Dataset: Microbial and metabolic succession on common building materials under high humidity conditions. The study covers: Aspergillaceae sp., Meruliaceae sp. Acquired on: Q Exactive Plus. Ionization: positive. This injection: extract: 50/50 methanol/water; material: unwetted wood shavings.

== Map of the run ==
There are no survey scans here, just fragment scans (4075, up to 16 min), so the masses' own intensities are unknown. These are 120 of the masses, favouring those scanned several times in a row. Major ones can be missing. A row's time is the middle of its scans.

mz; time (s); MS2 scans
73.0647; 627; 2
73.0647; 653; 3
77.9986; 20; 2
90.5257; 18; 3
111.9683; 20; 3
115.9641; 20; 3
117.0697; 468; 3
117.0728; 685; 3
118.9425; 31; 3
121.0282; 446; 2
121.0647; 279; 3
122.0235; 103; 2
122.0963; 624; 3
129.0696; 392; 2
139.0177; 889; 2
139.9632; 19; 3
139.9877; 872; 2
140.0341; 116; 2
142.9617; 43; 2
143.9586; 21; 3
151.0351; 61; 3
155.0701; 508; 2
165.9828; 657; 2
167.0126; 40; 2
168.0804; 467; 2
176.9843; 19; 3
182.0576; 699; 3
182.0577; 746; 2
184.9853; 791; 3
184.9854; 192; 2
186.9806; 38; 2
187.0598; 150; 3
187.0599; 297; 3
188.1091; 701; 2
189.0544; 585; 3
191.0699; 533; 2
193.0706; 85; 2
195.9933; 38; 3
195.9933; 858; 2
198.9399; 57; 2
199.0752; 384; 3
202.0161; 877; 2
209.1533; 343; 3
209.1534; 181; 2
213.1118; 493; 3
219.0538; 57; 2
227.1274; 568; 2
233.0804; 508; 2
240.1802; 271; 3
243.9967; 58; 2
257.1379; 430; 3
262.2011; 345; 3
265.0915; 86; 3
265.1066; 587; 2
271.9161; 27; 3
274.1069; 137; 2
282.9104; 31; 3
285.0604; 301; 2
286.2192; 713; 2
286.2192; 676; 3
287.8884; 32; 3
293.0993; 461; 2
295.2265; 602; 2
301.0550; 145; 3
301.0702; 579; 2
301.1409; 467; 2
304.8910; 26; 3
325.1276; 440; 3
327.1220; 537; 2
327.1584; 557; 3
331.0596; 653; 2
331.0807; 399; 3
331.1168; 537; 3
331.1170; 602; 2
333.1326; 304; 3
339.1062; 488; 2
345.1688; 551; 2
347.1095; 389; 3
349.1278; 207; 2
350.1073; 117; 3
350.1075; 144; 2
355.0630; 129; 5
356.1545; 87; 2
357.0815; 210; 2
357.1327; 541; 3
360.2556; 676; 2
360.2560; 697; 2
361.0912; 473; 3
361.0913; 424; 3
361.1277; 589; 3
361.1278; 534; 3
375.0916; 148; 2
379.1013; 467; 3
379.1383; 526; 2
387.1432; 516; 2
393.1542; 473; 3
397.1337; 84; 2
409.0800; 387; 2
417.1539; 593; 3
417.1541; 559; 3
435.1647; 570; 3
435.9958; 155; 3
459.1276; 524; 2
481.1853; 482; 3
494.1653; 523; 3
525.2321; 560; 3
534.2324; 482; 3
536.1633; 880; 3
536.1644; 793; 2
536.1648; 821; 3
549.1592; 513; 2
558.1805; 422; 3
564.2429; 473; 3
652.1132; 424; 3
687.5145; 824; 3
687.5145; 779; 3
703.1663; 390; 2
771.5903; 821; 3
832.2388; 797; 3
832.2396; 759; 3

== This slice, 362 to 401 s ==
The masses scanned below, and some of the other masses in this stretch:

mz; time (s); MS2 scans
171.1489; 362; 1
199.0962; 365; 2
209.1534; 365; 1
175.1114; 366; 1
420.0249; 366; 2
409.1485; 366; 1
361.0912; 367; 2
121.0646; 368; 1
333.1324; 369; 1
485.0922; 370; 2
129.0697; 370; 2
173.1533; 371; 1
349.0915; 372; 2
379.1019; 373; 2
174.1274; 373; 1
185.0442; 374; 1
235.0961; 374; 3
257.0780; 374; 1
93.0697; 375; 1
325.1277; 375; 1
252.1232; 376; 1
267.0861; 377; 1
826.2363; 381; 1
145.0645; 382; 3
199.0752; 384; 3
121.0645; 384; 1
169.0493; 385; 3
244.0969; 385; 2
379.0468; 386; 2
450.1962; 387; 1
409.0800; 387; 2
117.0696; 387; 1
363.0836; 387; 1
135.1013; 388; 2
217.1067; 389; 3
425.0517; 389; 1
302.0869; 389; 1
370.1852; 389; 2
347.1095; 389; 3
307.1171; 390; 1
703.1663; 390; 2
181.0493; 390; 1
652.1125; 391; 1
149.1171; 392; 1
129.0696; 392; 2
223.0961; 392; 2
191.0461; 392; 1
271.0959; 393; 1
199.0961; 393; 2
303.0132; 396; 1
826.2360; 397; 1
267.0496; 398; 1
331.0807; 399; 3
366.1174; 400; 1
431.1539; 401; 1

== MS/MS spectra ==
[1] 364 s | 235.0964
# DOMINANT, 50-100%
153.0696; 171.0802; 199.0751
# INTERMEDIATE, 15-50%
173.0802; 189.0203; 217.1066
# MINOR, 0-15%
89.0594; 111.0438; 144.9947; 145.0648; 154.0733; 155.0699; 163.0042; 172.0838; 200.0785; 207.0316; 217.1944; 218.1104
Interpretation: Ion C13H15O4+, likely [M+H]+ of C13H14O4; structure open. Confidence 0.99.
Fragment ions: 89.0594 C4H9O2+ loss of C9H6O2; 111.0438 C6H7O2+ loss of C7H8O2; 145.0648 C10H9O+ loss of C3H6O3; 153.0696 C12H9+; 155.0699 C8H11O3+ loss of C5H4O; 171.0802 C12H11O+ loss of CH2O2 + H2O; 199.0751 C13H11O2+ loss of 2 H2O

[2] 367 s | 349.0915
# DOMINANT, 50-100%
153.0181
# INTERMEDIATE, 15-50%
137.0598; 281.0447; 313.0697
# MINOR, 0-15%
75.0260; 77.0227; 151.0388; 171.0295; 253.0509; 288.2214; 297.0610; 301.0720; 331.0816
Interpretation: Ion C17H17O8+; neutral C17H16O8, RDBE 10; structure open.
Fragment ions: 77.0227 C2H5O3+; 137.0598 C8H9O2+; 151.0388 C8H7O3+ loss of C9H10O5; 153.0181 C7H5O4+ loss of C10H12O4; 171.0295 C7H7O5+ loss of C10H10O3; 281.0447 C16H9O5+; 297.0610 C13H13O8+ loss of C4H4; 313.0697 C17H13O6+ loss of 2 H2O; 331.0816 C17H15O7+ loss of H2O

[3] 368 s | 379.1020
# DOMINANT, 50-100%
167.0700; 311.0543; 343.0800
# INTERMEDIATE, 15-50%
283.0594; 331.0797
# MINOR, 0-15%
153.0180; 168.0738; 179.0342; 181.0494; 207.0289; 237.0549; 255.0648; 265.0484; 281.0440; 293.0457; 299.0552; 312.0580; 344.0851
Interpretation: Ion C18H19O9+, likely [M+H]+ of C18H18O9; structure open. Confidence 0.99.
Fragment ions: 153.0180 C7H5O4+; 167.0700 C9H11O3+; 179.0342 C9H7O4+; 181.0494 C9H9O4+ loss of C9H10O5; 207.0289 C10H7O5+ loss of C8H12O4; 237.0549 C15H9O3+; 255.0648 C15H11O4+ loss of C3H8O5; 265.0484 C16H9O4+; 281.0440 C16H9O5+; 283.0594 C16H11O5+; 299.0552 C16H11O6+; 311.0543 C17H11O6+; 343.0800 C18H15O7+ loss of 2 H2O

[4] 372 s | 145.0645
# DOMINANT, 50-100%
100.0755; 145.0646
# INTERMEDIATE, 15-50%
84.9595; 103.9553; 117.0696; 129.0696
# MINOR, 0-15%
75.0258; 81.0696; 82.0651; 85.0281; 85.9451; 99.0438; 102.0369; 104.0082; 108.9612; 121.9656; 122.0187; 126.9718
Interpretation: Ion formula C10H9O+; adduct and structure open. Another ion of the same compound would help confirm this. Some main peaks are unassigned, so the spectrum may be mixed.

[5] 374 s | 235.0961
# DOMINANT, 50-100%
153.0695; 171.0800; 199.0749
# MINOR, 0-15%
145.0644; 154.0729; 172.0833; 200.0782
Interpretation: Ion C13H15O4+, likely [M+H]+ of C13H14O4; structure open. Confidence 0.96.
Fragment ions: 145.0644 C10H9O+ loss of C3H6O3; 153.0695 C12H9+; 171.0800 C12H11O+ loss of CH2O2 + H2O; 199.0749 C13H11O2+ loss of 2 H2O

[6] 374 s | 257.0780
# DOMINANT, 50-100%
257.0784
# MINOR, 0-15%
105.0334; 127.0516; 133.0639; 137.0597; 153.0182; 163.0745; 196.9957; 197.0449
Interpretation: Tentative composition C13H14NaO4+. Confidence 0.78.
Fragment ions: 105.0334 C7H5O+ loss of C6H9NaO3; 133.0639 C9H9O+ loss of C4H5NaO3; 137.0597 C8H9O2+ loss of C5H5NaO2; 153.0182 C7H5O4+ loss of C6H9Na; 163.0745 C10H11O2+ loss of C3H3NaO2; 257.0784 C13H14NaO4+ (precursor)
Ranked candidates for C13H14O4 [M+Na]+: 1'-Acetoxychavicol acetate, C=CC(OC(C)=O)c1ccc(OC(C)=O)cc1: 13%; none of these: 87%

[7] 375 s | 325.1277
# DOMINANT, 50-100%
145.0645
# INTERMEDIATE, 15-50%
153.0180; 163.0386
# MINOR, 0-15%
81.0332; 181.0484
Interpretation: Tentative composition C16H21O7+. Confidence 0.78.
Fragment ions: 81.0332 C5H5O+; 145.0645 C10H9O+ loss of C6H12O6; 153.0180 C7H5O4+ loss of C9H16O3; 163.0386 C9H7O3+ loss of C7H14O4; 181.0484 C9H9O4+ loss of C7H12O3
Ranked candidates for C16H20O7 [M+H]+: Tetralone-4-o-beta-glucopyranoside, O=C1CCC(OC2OC(CO)C(O)C(O)C2O)c2ccccc21: 12%; none of these: 88%

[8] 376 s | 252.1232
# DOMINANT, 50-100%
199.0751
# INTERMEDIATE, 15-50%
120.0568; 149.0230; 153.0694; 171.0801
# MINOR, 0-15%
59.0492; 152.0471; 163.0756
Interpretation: Tentative composition C13H18NO4+. Another ion of the same compound would help confirm this. Confidence 0.76.
Fragment ions: 59.0492 C3H7O+ loss of C10H11NO3; 120.0568 C8H8O+•; 149.0230 C8H5O3+ loss of C5H13NO; 153.0694 C12H9+; 163.0756 C10H11O2+ loss of C3H7NO2; 171.0801 C12H11O+; 199.0751 C13H11O2+ loss of 2 H2O + NH3

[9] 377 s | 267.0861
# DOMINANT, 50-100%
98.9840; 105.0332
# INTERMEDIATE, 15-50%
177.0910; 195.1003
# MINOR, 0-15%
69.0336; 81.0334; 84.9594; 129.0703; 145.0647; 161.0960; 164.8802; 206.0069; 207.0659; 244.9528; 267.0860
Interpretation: Ion formula C13H15O6+; adduct and structure open. A better scan would help confirm this.

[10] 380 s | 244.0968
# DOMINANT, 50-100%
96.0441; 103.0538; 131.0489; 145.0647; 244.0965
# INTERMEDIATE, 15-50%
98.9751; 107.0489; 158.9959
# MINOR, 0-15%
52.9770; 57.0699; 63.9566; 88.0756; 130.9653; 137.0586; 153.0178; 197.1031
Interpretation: Ion formula C14H14NO3+; adduct and structure open. Confidence 0.94.
Fragment ions: 57.0699 C4H9+ loss of C10H5NO3; 96.0441 C5H6NO+ loss of C9H8O2; 103.0538 C8H7+ loss of C6H7NO3; 107.0489 C7H7O+ loss of C7H7NO2; 131.0489 C9H7O+ loss of C5H7NO2; 137.0586 C8H9O2+ loss of C6H5NO; 145.0647 C10H9O+ loss of C4H5NO2; 244.0965 C14H14NO3+ (precursor)

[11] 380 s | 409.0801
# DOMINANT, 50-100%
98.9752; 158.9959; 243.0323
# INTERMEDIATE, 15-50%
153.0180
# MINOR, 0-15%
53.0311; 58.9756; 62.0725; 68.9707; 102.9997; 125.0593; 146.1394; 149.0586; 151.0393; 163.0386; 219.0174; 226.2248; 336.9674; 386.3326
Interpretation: By mass alone: 146.1394 C5H16N5+, 125.0593 C7H9O2+.

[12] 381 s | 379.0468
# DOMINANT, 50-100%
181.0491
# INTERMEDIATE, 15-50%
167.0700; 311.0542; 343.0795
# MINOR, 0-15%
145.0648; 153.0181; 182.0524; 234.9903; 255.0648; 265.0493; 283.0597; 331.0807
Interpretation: Candidate ion formulas, none certain: C17H15O8S+ 0.22.

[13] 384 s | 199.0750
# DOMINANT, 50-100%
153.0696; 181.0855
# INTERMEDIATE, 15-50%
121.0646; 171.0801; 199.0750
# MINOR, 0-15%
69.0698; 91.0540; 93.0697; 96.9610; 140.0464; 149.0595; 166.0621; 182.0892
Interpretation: Ion C13H11O2+, likely [M+H]+ of C13H10O2; structure open.

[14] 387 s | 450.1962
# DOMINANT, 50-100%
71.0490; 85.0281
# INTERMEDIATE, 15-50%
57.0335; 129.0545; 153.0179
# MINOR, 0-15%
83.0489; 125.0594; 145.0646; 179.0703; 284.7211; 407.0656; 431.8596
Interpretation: Ion C19H32NO11+, likely [M+NH4]+ of C19H28O11; structure open. Confidence 0.97.
Fragment ions: 57.0335 C3H5O+; 71.0490 C4H7O+; 83.0489 C5H7O+; 85.0281 C4H5O2+; 125.0594 C7H9O2+; 129.0545 C6H9O3+; 145.0646 C10H9O+; 153.0179 C7H5O4+; 179.0703 C10H11O3+
Ranked candidates for C19H28O11 [M+NH4]+: COc1ccc(OC2OC(CO)C(O)C(O)C2OC2OC(C)C(O)C(O)C2O)cc1: 7%; COc1ccc(OC2OC(COC3OC(C)C(O)C(O)C3O)C(O)C(O)C2O)cc1 (in silico): 4%; none of these: 89%

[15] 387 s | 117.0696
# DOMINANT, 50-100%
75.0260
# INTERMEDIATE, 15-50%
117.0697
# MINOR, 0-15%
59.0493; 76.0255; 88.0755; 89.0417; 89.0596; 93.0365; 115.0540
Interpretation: Tentative composition C9H9+. Possibly formed in the source. Some main peaks are unassigned, so the spectrum may be mixed.

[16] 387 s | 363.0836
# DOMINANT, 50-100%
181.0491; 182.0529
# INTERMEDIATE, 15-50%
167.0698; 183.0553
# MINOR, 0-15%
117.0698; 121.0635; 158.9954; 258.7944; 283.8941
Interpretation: Tentative composition C19H16NaO6+. Another ion of the same compound would help confirm this. Confidence 0.84.
Fragment ions: 117.0698 C9H9+; 167.0698 C9H11O3+ loss of C10H5NaO3; 181.0491 C9H9O4+ loss of C10H7NaO2

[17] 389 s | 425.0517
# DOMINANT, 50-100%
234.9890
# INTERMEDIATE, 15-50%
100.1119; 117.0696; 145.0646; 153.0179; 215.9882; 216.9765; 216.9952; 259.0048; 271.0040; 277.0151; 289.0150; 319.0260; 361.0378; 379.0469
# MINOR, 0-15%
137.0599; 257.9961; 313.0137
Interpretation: Neutral losses: CH2O2 to 379.0469. By mass alone: 137.0599 C8H9O2+, 117.0696 C9H9+, 100.1119 C6H14N+.

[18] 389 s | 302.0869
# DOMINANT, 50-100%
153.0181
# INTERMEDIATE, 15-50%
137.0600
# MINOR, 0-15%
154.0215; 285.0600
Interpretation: Tentative composition C12H16NO8+. Confidence 0.89.
Fragment ions: 137.0600 C8H9O2+ loss of C4H7NO6; 153.0181 C7H5O4+ loss of C5H11NO4; 285.0600 C12H13O8+ loss of NH3

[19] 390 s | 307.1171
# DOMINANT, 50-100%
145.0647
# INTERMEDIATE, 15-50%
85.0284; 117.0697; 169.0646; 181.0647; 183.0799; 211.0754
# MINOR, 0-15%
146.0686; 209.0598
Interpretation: Tentative composition C16H19O6+. Confidence 0.67.
Fragment ions: 85.0284 C4H5O2+; 117.0697 C9H9+ loss of C7H10O6; 145.0647 C10H9O+ loss of C6H10O5; 169.0646 C12H9O+ loss of C4H10O5; 181.0647 C13H9O+; 183.0799 C13H11O+ loss of C3H8O5; 209.0598 C14H9O2+; 211.0754 C14H11O2+

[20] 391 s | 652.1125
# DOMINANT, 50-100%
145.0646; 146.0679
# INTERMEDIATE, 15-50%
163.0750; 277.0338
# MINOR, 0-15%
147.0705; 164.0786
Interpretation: Candidate ion formulas, none certain: C19H30N3O20S+ 0.14.

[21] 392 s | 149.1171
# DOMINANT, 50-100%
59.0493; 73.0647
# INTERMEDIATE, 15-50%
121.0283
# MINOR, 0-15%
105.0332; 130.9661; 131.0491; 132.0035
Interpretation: Ion C7H17O3+, likely [M+H]+ of C7H16O3; structure open. Confidence 0.96.
Fragment ions: 59.0493 C3H7O+ loss of C4H10O2; 73.0647 C4H9O+ loss of C3H8O2

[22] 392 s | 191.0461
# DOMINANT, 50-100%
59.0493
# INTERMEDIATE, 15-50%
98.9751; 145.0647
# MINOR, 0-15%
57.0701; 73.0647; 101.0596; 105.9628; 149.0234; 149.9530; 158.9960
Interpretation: By mass alone: 101.0596 C5H9O2+, 73.0647 C4H9O+, 59.0493 C3H7O+, 57.0701 C4H9+.

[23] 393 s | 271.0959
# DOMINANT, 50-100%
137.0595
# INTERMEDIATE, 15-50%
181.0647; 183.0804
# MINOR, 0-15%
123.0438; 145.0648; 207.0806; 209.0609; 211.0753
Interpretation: Tentative composition C16H15O4+. Confidence 0.83.
Fragment ions: 123.0438 C7H7O2+ loss of C9H8O2; 137.0595 C8H9O2+ loss of C8H6O2; 145.0648 C10H9O+ loss of C6H6O3; 181.0647 C13H9O+ loss of C3H6O3; 183.0804 C13H11O+ loss of C3H4O3; 207.0806 C15H11O+ loss of CH2O2 + H2O; 211.0753 C14H11O2+ loss of C2H4O2

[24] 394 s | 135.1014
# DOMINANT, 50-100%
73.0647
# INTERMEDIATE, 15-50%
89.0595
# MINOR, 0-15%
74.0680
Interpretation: Ion formula C6H15O3+; adduct and structure open. Confidence 1.00. Likely class: Organooxygen compounds.
Fragment ions: 73.0647 C4H9O+ loss of C2H6O2; 89.0595 C4H9O2+ loss of C2H6O

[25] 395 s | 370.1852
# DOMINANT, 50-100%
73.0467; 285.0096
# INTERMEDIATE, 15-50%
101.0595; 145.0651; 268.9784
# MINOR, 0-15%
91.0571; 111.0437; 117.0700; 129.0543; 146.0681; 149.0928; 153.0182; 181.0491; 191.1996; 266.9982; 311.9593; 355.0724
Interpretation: Likely siloxane background ion. Confidence 0.95.

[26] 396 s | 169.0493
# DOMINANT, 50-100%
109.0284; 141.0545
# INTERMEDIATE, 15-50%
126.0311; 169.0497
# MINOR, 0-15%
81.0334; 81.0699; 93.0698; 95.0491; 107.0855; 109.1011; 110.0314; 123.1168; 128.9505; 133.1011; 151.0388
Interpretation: Ion C8H9O4+, likely [M+H]+ of C8H8O4; structure open. Confidence 0.98.
Fragment ions: 81.0334 C5H5O+ loss of C3H4O3; 81.0699 C6H9+ loss of C2O4; 95.0491 C6H7O+ loss of C2H2O3; 109.0284 C6H5O2+ loss of C2H4O2; 126.0311 C6H6O3+•; 141.0545 C7H9O3+ loss of CO; 151.0388 C8H7O3+ loss of H2O; 169.0497 C8H9O4+ (precursor)
Ranked candidates for C8H8O4 [M+H]+: 2,6-Dimethoxyquinone, COC1=CC(=O)C=C(OC)C1=O: 16%; 2,5-Dimethoxy-1,4-benzoquinone, COC1=CC(=O)C(OC)=CC1=O: 10%; 4,5-dimethoxycyclohexa-3,5-diene-1,2-dione, COC1=CC(=O)C(=O)C=C1OC: 4%; 3,5-dimethoxycyclohexa-3,5-diene-1,2-dione, COC1=CC(=O)C(=O)C(OC)=C1: 4%; none of these: 66%

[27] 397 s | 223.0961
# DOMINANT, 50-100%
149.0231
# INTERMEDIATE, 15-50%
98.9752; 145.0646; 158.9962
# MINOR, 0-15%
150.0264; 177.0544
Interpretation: Ion C12H15O4+, likely [M+H]+ of C12H14O4; structure open. Confidence 0.92.
Fragment ions: 145.0646 C10H9O+ loss of C2H6O3; 149.0231 C8H5O3+ loss of C4H10O; 177.0544 C10H9O3+ loss of C2H6O
Ranked candidates for C12H14O4 [M+H]+: Diethyl phthalate, CCOC(=O)c1ccccc1C(=O)OCC: 44%; Monobutyl phthalate, CCCCOC(=O)c1ccccc1C(=O)O: 9%; none of these: 47%

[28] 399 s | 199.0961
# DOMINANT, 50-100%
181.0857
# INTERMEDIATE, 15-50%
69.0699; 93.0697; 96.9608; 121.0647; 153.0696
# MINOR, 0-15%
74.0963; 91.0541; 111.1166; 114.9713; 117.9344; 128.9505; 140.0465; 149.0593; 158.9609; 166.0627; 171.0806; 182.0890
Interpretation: Ion C10H15O4+, likely [M+H]+ of C10H14O4; structure open. Confidence 0.98. Likely class: Phenols.
Fragment ions: 69.0699 C5H9+ loss of C5H6O4; 91.0541 C7H7+ loss of C3H8O4; 93.0697 C7H9+ loss of C3H6O4; 111.1166 C8H15+ loss of C2O4; 121.0647 C8H9O+ loss of C2H6O3; 149.0593 C9H9O2+; 181.0857 C10H13O3+ loss of H2O

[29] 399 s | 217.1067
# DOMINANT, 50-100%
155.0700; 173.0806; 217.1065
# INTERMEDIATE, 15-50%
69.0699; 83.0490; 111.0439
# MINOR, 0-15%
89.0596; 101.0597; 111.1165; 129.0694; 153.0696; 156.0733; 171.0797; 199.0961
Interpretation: Ion formula C10H17O5+; adduct and structure open. Confidence 0.99.
Fragment ions: 69.0699 C5H9+ loss of C5H8O5; 83.0490 C5H7O+ loss of C5H10O4; 89.0596 C4H9O2+ loss of C6H8O3; 101.0597 C5H9O2+ loss of C5H8O3; 111.0439 C6H7O2+ loss of C4H10O3; 111.1165 C8H15+ loss of C2H2O5; 155.0700 C8H11O3+ loss of C2H6O2; 173.0806 C8H13O4+ loss of C2H4O; 199.0961 C10H15O4+ loss of H2O; 217.1065 C10H17O5+ (precursor)

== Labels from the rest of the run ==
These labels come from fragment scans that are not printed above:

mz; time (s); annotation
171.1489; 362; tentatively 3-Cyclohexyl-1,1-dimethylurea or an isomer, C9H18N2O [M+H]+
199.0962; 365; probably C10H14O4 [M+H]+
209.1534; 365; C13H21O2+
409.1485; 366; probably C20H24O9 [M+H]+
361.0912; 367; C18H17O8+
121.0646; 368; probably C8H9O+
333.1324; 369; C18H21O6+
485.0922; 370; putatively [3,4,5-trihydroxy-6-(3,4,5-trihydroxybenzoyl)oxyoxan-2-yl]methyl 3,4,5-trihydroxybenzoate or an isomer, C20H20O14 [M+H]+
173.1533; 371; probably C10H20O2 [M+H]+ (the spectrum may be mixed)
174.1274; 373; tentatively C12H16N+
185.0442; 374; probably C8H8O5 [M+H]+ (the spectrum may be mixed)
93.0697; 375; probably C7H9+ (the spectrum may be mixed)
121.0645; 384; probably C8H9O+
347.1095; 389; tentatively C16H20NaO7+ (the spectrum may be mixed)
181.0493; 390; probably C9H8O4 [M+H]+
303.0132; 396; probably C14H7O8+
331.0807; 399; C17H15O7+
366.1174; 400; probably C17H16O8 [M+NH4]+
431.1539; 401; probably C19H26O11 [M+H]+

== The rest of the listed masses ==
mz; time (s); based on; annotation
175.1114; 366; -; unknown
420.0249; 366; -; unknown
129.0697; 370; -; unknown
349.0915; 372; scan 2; C17H17O8+
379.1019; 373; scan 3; probably C18H18O9 [M+H]+
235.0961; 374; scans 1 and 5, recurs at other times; probably C13H14O4 [M+H]+ (perhaps background, or a peak's tail)
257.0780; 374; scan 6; tentatively C13H14NaO4+
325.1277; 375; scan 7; tentatively C16H21O7+
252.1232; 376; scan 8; tentatively C13H18NO4+
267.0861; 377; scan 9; probably C13H15O6+
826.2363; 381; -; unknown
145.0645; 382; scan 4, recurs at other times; probably C10H9O+ (the spectrum may be mixed) (perhaps background, or a peak's tail)
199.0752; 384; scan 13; probably C13H10O2 [M+H]+
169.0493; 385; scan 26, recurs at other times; probably C8H8O4 [M+H]+ (perhaps background, or a peak's tail)
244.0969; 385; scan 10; C14H14NO3+
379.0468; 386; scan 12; unknown
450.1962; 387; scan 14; probably C19H28O11 [M+NH4]+
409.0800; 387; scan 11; unknown
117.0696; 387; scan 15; tentatively C9H9+ (the spectrum may be mixed)
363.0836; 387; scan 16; tentatively C19H16NaO6+
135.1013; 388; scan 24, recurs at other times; C6H15O3+ (perhaps background, or a peak's tail)
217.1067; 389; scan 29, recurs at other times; C10H17O5+ (perhaps background, or a peak's tail)
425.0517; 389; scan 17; unknown
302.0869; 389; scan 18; tentatively C12H16NO8+
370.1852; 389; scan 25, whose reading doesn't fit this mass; unknown
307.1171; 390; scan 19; tentatively C16H19O6+
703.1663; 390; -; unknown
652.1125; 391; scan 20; unknown
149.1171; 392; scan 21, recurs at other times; probably C7H16O3 [M+H]+ (perhaps background, or a peak's tail)
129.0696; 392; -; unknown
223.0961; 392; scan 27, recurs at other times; probably C12H14O4 [M+H]+ (perhaps background, or a peak's tail)
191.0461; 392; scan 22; unknown
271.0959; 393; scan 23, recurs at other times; tentatively C16H15O4+ (perhaps background, or a peak's tail)
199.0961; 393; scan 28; probably C10H14O4 [M+H]+
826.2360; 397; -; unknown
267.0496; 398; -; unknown